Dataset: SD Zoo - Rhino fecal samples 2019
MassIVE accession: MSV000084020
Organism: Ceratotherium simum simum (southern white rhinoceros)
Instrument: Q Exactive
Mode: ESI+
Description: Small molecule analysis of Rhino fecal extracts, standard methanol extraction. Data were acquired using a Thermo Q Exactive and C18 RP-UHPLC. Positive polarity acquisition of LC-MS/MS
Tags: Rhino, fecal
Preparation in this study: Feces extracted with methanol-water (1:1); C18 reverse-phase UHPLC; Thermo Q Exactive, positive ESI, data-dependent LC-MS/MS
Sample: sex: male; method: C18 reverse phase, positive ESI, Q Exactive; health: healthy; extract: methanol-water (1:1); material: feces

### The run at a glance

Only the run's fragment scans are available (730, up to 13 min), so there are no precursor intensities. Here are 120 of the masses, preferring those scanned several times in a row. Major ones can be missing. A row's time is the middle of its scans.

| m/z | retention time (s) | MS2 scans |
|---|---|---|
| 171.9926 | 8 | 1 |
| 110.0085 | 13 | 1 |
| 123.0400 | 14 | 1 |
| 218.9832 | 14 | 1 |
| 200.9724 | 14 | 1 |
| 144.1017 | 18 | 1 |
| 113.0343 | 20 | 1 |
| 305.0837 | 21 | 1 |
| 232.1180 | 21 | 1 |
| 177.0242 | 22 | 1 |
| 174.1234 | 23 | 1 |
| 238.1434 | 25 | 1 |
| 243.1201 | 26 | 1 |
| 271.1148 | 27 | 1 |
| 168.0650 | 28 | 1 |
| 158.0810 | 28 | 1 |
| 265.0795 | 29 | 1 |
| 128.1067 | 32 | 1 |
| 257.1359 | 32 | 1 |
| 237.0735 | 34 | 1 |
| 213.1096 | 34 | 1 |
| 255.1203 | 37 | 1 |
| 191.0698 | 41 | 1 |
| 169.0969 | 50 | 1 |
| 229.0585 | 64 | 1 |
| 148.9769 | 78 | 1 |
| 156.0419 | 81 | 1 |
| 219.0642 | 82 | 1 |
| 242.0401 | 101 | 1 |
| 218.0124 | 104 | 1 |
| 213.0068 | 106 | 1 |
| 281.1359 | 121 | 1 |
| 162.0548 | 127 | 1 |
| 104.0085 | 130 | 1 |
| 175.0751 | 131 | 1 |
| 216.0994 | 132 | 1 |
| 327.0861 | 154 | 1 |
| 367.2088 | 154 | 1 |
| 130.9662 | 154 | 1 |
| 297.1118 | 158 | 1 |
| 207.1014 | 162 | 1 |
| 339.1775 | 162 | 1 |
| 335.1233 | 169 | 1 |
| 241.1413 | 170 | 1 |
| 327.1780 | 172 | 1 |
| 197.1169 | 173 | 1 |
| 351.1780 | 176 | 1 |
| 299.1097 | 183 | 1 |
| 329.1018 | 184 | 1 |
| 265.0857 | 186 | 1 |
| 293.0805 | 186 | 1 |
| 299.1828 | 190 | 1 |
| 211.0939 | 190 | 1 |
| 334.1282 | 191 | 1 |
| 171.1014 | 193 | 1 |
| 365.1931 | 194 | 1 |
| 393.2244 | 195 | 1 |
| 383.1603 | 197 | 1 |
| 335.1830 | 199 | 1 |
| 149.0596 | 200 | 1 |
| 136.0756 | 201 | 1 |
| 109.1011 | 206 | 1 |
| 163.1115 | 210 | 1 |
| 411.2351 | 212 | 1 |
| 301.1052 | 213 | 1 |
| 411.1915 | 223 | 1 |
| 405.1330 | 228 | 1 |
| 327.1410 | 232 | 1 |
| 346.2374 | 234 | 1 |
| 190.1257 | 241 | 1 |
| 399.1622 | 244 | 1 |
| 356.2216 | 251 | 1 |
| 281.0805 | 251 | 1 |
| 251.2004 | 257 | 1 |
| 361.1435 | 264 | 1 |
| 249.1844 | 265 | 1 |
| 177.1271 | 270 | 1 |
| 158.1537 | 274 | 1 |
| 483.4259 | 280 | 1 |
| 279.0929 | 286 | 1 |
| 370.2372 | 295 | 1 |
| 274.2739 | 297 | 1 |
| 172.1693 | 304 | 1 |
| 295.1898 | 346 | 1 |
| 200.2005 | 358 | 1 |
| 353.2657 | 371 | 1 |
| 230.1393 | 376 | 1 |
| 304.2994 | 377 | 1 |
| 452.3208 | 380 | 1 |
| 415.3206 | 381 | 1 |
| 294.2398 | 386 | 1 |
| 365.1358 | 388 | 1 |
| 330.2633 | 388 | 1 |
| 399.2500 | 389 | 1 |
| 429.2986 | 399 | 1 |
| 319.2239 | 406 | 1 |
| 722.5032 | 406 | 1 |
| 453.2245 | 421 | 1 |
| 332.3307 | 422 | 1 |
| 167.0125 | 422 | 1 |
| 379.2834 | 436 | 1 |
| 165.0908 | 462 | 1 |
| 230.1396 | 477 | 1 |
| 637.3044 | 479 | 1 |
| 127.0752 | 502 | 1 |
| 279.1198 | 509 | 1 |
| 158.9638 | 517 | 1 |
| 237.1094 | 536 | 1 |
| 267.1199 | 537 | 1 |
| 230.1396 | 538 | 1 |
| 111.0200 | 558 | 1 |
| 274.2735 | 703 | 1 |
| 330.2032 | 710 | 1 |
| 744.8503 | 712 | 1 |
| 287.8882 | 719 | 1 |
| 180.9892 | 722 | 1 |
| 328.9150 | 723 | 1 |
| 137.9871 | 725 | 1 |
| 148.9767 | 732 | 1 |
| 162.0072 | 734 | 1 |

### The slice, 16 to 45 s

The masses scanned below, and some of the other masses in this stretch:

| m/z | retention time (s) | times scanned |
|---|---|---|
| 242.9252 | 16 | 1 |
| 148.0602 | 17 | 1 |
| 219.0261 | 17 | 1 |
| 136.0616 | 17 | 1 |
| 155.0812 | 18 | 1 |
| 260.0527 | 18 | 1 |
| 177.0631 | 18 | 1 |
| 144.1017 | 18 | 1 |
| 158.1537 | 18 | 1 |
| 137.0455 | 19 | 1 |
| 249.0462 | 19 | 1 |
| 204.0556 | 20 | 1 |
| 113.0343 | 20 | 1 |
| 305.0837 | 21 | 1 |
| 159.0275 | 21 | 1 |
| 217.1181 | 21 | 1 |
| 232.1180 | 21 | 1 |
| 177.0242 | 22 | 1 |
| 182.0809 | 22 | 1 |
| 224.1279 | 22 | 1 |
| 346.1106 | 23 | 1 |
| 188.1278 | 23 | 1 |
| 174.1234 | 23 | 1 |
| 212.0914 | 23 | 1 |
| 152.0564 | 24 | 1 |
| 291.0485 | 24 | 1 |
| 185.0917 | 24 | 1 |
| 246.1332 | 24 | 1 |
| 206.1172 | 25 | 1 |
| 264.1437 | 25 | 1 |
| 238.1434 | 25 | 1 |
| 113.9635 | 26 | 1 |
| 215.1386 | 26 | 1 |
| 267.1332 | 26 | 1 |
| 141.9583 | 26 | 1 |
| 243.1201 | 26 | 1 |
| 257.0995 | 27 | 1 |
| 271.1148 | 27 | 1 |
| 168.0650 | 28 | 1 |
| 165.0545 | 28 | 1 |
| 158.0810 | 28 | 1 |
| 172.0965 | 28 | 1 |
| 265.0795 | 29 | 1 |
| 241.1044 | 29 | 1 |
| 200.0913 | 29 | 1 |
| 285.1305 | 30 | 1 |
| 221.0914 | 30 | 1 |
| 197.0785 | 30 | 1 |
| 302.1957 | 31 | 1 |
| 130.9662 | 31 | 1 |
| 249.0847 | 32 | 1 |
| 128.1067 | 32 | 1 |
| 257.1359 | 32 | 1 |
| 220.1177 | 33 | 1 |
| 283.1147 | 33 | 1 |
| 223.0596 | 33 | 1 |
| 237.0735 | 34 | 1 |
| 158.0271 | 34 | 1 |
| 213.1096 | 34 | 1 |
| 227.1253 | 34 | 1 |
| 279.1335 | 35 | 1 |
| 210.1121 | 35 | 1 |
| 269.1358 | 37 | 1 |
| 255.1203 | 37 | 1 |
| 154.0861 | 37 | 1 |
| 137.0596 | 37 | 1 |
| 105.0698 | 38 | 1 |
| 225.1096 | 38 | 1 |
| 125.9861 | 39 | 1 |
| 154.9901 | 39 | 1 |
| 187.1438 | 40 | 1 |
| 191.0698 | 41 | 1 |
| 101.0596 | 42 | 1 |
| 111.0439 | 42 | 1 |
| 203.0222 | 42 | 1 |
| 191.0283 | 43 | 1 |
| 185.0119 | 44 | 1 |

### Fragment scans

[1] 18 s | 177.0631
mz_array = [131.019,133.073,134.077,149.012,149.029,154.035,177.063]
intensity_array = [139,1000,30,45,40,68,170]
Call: Likely formula C7H10N2O2 ([M+Na]+, ion C7H10N2NaO2+). Another ion of the same compound would help confirm this. Confidence 0.92.

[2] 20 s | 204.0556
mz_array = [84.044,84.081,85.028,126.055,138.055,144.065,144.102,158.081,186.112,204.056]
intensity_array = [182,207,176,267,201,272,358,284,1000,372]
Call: Low-mass fragments fit 158.081 C7H12NO3+, 144.065 C6H10NO3+, 126.055 C6H8NO2+.

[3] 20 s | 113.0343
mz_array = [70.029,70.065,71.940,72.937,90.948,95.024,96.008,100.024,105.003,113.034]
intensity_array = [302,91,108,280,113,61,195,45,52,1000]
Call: Losses from the precursor: NH3 to 96.008, H2O to 95.024, HNCO to 70.029. [M+H]+ of C4H4N2O2, probably Uracil, O=c1cc[nH]c(=O)[nH]1.

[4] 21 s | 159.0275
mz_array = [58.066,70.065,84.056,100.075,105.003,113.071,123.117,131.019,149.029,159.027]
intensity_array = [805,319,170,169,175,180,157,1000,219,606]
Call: The ion is C5H4N4NaO+. Another ion of the same compound would help confirm this.

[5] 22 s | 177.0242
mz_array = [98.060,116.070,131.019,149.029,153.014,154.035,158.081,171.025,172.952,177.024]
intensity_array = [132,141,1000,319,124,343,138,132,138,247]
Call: Losses from the precursor: CO to 149.029, CH2O2 to 131.019.

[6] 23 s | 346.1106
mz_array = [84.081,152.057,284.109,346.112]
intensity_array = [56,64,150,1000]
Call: Tentative composition C12H21NNaO9+. Another ion of the same compound would help confirm this. Confidence 0.53.

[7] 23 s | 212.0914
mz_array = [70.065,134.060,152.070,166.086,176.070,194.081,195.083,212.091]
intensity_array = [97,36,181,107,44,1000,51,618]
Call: Likely formula C10H13NO4 ([M+H]+, ion C10H14NO4+). Confidence 0.87.
Structure candidates for C10H13NO4 [M+H]+, most likely first: 4-[2-formyl-5-(hydroxymethyl)pyrrol-1-yl]butanoic acid, O=Cc1ccc(CO)n1CCCC(=O)O, p=31%; other, p=69%

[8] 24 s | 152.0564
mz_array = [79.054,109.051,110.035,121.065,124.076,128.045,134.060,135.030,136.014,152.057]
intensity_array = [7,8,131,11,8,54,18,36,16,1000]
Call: The ion is C5H6N5O+. Confidence 1.00. Likely class: Imidazopyrimidines.

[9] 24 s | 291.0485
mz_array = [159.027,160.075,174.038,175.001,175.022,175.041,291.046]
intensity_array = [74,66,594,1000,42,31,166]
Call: Likely formula C10H12N4O4 ([M+K]+, ion C10H12KN4O4+). Another ion of the same compound would help confirm this. Confidence 0.79.

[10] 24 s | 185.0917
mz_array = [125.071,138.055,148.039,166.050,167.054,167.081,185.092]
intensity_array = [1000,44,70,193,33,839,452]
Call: Likely formula C8H12N2O3 ([M+H]+, ion C8H13N2O3+). Confidence 0.83.

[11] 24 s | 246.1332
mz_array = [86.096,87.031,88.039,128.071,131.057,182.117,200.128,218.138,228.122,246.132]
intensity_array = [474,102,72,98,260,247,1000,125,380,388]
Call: The ion is C11H20NO5+. Confidence 1.00. Likely class: Carboxylic acids and derivatives.

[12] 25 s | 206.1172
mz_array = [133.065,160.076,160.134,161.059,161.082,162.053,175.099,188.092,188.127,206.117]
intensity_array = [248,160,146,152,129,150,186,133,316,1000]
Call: Losses from the precursor: C2H7N to 161.059, C2H6O to 160.076. Tentative composition C12H16NO2+.

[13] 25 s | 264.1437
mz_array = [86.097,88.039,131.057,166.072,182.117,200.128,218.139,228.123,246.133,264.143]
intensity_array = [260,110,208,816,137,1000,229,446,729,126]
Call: Likely formula C11H21NO6 ([M+H]+, ion C11H22NO6+). Confidence 0.92. Likely class: Carboxylic acids and derivatives.
Structure candidates for C11H21NO6 [M+H]+, most likely first: CC(C)CC(NCC(=O)C(O)C(O)CO)C(=O)O, p=19%; CC(C)CC(NCC1(O)OCC(O)C1O)C(=O)O (in silico), p=6%; other, p=75%

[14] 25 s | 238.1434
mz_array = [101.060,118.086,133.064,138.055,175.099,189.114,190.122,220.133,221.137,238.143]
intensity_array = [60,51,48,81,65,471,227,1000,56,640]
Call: Likely formula C13H19NO3 ([M+H]+, ion C13H20NO3+). Confidence 0.96.

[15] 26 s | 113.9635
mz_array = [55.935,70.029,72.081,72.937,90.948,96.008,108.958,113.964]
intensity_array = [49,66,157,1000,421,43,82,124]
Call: Likely iron adduct ion: FeC2H4NO+. Confidence 0.97.

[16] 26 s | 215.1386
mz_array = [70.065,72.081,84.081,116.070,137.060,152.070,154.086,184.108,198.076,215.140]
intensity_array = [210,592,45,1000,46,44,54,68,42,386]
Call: Level 3: C10H18N2O3 | [M+H]+ | Valylproline or isomer | CC(C)C(N)C(=O)N1CCCC1C(=O)O. Compound class: Organic acids and derivatives > Carboxylic acids and derivatives.

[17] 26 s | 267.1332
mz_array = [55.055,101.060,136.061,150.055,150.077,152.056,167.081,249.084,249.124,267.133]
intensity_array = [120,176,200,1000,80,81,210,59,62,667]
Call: Tentative composition C13H19N2O4+. Another ion of the same compound would help confirm this. Confidence 0.87.

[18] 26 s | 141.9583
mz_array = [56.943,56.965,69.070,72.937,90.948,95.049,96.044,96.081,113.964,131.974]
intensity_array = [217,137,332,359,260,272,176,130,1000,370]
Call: Likely iron adduct ion: FeC3H4NO2+. This scan alone may not settle the call. Confidence 0.95.

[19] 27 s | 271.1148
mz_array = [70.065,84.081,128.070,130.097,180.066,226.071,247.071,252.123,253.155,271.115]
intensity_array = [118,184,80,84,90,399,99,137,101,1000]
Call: Losses from the precursor: C2H8NO4P to 130.097. Low-mass fragments fit 130.097 C5H12N3O+, 128.070 C6H10NO2+, 84.081 C5H10N+, 70.065 C4H8N+.

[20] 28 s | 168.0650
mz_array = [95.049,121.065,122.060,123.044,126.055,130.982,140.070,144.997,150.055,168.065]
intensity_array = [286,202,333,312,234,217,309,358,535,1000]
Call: The ion is C8H10NO3+. Confidence 0.94.

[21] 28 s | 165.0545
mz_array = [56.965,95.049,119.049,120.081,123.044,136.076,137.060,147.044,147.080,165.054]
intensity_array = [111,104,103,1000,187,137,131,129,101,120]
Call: Losses from the precursor: H2O to 147.044, CO to 137.060, C2H2O to 123.044, CH2O2 to 119.049. Low-mass fragments fit 137.060 C8H9O2+, 123.044 C7H7O2+, 95.049 C6H7O+.

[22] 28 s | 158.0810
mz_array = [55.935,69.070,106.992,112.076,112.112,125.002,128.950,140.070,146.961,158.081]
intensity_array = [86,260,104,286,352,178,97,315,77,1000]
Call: Losses from the precursor: H2O to 140.070, CH2O2 to 112.076. Likely formula C7H11NO3 ([M+H]+, ion C7H12NO3+). Confidence 0.80.

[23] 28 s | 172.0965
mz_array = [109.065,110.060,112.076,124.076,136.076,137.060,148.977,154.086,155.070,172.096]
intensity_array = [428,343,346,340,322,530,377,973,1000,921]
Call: The ion is C8H14NO3+. Confidence 0.98.

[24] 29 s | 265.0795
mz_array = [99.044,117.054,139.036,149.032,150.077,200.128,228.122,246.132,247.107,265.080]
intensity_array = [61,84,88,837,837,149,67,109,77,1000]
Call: [M+Na]+ of C10H14N2O5, probably Thymidine, Cc1cn(C2CC(O)C(CO)O2)c(=O)[nH]c1=O.

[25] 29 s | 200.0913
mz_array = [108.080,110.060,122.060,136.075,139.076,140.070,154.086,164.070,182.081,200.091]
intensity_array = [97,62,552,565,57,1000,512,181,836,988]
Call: The ion is C9H14NO4+. Confidence 1.00.

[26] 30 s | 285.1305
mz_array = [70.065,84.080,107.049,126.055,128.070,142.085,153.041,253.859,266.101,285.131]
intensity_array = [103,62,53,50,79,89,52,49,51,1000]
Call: Likely formula C10H13N5O4 ([M+NH4]+, ion C10H17N6O4+). Another ion of the same compound would help confirm this. Confidence 0.75.

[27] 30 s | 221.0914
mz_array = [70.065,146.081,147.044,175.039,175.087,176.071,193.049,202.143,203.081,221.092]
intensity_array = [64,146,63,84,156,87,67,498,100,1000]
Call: Losses from the precursor: H2O to 203.081, CH3NO to 176.071, CH2O2 to 175.087. The ion is C11H13N2O3+. This scan alone may not settle the call.

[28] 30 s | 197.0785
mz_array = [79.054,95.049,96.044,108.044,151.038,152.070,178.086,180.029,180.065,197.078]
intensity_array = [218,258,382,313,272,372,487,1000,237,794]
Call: Low-mass fragments fit 152.070 C8H10NO2+, 151.038 C8H7O3+.

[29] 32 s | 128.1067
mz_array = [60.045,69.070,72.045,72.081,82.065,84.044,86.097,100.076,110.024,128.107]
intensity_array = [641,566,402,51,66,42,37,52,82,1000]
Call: The ion is C7H14NO+. Confidence 1.00.

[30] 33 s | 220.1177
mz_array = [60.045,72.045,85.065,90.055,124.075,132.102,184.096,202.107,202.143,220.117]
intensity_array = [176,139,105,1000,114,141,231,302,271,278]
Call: Level 3: C9H17NO5 | [M+H]+ | pantothenic acid or isomer | CC(C)(CO)C(O)C(=O)NCCC(=O)O. Belongs to Organooxygen compounds.

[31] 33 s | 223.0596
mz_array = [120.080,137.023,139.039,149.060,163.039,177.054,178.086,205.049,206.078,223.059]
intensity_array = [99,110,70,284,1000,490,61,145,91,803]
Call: Likely formula C11H10O5 ([M+H]+, ion C11H11O5+). Confidence 0.82.

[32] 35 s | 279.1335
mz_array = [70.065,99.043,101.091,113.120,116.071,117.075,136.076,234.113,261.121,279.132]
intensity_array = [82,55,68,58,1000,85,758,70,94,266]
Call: Tentative: tyrosyl-proline (C14H18N2O4, [M+H]+), NC(Cc1ccc(O)cc1)C(=O)N1CCCC1C(=O)O, or a close isomer. Class: Carboxylic acids and derivatives.

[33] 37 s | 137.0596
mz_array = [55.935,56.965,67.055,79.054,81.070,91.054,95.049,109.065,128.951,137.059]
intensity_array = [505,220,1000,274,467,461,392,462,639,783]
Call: The ion is C8H9O2+. Confidence 1.00.
Structure candidates for C8H8O2 [M+H]+, most likely first: 2,5-Dimethyl-1,4-benzoquinone, CC1=CC(=O)C(C)=CC1=O, p=7%; Phenylacetic acid, O=C(O)Cc1ccccc1, p=5%; other, p=88%

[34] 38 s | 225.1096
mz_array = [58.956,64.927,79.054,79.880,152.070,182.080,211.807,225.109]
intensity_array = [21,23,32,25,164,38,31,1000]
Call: Tentative composition C10H18NaO4+. Another ion of the same compound would help confirm this.

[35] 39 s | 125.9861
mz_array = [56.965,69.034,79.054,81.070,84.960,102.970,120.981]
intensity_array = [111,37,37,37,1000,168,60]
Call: Likely calcium adduct ion: CaC3H4NO2+. Confidence 0.65.

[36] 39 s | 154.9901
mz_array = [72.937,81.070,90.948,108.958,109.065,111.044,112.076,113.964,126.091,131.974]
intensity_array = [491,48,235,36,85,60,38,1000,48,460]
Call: Likely inorganic or metal-containing ion. Confidence 0.80.

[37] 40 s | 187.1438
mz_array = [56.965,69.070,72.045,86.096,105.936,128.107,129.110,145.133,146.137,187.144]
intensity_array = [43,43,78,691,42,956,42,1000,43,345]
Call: N-(5-acetamidopentyl)acetamide, CC(=O)NCCCCCNC(C)=O; C9H18N2O2, [M+H]+. No standard was run. Confidence 0.99. Likely class: Carboxylic acids and derivatives.
Structure candidates for C9H18N2O2 [M+H]+, most likely first: N-(5-acetamidopentyl)acetamide, CC(=O)NCCCCCNC(C)=O, p=99%; other, p=1%

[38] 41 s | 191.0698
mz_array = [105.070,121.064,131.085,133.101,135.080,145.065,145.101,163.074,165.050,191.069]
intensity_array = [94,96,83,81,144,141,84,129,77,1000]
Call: The ion is C11H11O3+. Confidence 0.98.

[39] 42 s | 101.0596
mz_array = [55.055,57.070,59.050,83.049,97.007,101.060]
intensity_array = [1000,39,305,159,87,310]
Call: Losses from the precursor: H2O to 83.049, C2H2O to 59.050, CH2O2 to 55.055. [M+H]+ of C5H8O2; best candidate, uncertain: 5-valerolactone, O=C1CCCCO1. Confidence 0.64. Likely class: Lactones.
Structure candidates for C5H8O2 [M+H]+, most likely first: 5-valerolactone, O=C1CCCCO1, p=64%; Gamma-Valerolactone, CC1CCC(=O)O1, p=5%; other, p=31%

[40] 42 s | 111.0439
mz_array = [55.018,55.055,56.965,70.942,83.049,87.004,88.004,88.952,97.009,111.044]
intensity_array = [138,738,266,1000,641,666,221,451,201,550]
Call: Losses from the precursor: CO to 83.049. The ion is C6H7O2+.

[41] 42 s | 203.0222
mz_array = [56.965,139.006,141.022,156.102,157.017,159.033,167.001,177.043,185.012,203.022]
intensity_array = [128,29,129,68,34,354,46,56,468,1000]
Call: Likely calcium adduct ion: CaC6H11O5+. Confidence 0.80.

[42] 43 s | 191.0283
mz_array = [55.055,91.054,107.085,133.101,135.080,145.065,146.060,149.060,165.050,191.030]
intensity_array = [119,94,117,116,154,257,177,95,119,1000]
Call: Low-mass fragments fit 91.054 C7H7+.

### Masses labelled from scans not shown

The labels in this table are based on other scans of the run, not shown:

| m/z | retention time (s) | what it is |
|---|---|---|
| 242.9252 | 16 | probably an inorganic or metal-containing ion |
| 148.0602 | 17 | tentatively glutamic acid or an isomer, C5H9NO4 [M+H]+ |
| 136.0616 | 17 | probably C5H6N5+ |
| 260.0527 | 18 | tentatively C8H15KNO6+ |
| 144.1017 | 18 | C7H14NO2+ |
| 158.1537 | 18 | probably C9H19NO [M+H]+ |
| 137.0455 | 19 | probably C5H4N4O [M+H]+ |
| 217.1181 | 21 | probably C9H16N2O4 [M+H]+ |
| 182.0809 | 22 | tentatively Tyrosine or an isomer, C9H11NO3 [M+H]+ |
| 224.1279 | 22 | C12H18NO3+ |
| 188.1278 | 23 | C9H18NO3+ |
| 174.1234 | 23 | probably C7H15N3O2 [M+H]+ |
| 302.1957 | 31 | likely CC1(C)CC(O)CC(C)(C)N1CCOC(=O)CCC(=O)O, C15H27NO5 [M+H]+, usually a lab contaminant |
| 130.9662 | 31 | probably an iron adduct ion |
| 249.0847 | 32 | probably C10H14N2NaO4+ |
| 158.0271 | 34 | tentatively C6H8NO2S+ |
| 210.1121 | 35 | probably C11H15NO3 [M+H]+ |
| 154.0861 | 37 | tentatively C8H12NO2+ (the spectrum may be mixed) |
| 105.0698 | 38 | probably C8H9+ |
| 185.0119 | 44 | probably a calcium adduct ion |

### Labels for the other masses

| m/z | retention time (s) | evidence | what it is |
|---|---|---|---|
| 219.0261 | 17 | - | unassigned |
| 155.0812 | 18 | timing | probably [M+H]+ of the molecule that gives 177.0631 (C7H10N2O2) |
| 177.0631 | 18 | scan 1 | probably C7H10N2O2 [M+Na]+ |
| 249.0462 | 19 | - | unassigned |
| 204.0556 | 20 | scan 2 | unassigned |
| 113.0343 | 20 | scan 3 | likely Uracil, C4H4N2O2 [M+H]+ |
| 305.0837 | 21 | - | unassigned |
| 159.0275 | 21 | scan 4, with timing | probably [M+Na]+ of the molecule that gives 137.0455 (C5H4N4O) |
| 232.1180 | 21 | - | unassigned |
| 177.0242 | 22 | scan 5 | unassigned |
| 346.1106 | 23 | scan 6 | tentatively C12H21NNaO9+ |
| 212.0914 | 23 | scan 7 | probably C10H13NO4 [M+H]+ |
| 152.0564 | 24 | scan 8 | C5H6N5O+ |
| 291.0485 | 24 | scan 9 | probably C10H12N4O4 [M+K]+ |
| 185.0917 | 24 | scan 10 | probably C8H12N2O3 [M+H]+ |
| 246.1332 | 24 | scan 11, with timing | probably [M+H-H2O]+ of the molecule that gives 264.1437 (C11H21NO6) |
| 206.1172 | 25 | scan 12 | tentatively C12H16NO2+ |
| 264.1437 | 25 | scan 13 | probably C11H21NO6 [M+H]+ |
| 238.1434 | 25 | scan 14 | probably C13H19NO3 [M+H]+ |
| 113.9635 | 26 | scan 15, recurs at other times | probably an iron adduct ion (perhaps background, or a peak's tail) |
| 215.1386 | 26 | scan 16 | tentatively Valylproline or an isomer, C10H18N2O3 [M+H]+ |
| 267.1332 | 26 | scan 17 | tentatively C13H19N2O4+ |
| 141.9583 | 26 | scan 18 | probably an iron adduct ion |
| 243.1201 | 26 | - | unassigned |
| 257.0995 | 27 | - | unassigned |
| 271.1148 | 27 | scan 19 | unassigned |
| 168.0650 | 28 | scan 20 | C8H10NO3+ |
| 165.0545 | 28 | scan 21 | unassigned |
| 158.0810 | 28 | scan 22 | probably C7H11NO3 [M+H]+ |
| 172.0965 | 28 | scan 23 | C8H14NO3+ |
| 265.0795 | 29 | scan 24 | likely Thymidine, C10H14N2O5 [M+Na]+ |
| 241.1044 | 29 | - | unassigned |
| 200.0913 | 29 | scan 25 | C9H14NO4+ |
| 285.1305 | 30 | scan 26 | probably C10H13N5O4 [M+NH4]+ |
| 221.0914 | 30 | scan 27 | probably C11H13N2O3+ |
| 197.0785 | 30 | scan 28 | unassigned |
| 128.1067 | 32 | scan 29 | C7H14NO+ |
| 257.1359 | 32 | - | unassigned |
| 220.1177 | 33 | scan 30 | tentatively pantothenic acid or an isomer, C9H17NO5 [M+H]+ |
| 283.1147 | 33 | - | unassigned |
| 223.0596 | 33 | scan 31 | probably C11H10O5 [M+H]+ |
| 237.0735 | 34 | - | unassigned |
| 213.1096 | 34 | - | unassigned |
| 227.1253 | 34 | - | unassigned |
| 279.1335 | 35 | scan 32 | tentatively tyrosyl-proline or an isomer, C14H18N2O4 [M+H]+ |
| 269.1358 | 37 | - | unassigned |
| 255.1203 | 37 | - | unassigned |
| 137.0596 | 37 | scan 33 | C8H9O2+ |
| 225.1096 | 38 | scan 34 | tentatively C10H18NaO4+ |
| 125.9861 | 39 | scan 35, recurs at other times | probably a calcium adduct ion (perhaps background, or a peak's tail) |
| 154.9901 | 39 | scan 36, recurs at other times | probably an inorganic or metal-containing ion (perhaps background, or a peak's tail) |
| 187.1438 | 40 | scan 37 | N-(5-acetamidopentyl)acetamide, C9H18N2O2 [M+H]+ |
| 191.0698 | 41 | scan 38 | C11H11O3+ |
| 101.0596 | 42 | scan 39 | tentatively 5-valerolactone, C5H8O2 [M+H]+ |
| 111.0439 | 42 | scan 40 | probably C6H7O2+ |
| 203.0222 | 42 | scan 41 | probably a calcium adduct ion |
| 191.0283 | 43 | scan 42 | unassigned |

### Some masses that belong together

- At 18 s, 2 masses probably come from one molecule, C7H10N2O2: 177.0631 [M+Na]+ and 155.0812 [M+H]+.
- At 19 s, 2 masses probably come from one molecule, C5H4N4O: 137.0455 [M+H]+ and 159.0275 [M+Na]+.
- At 25 s, 2 masses probably come from one molecule, C11H21NO6: 264.1437 [M+H]+ and 246.1332 [M+H-H2O]+.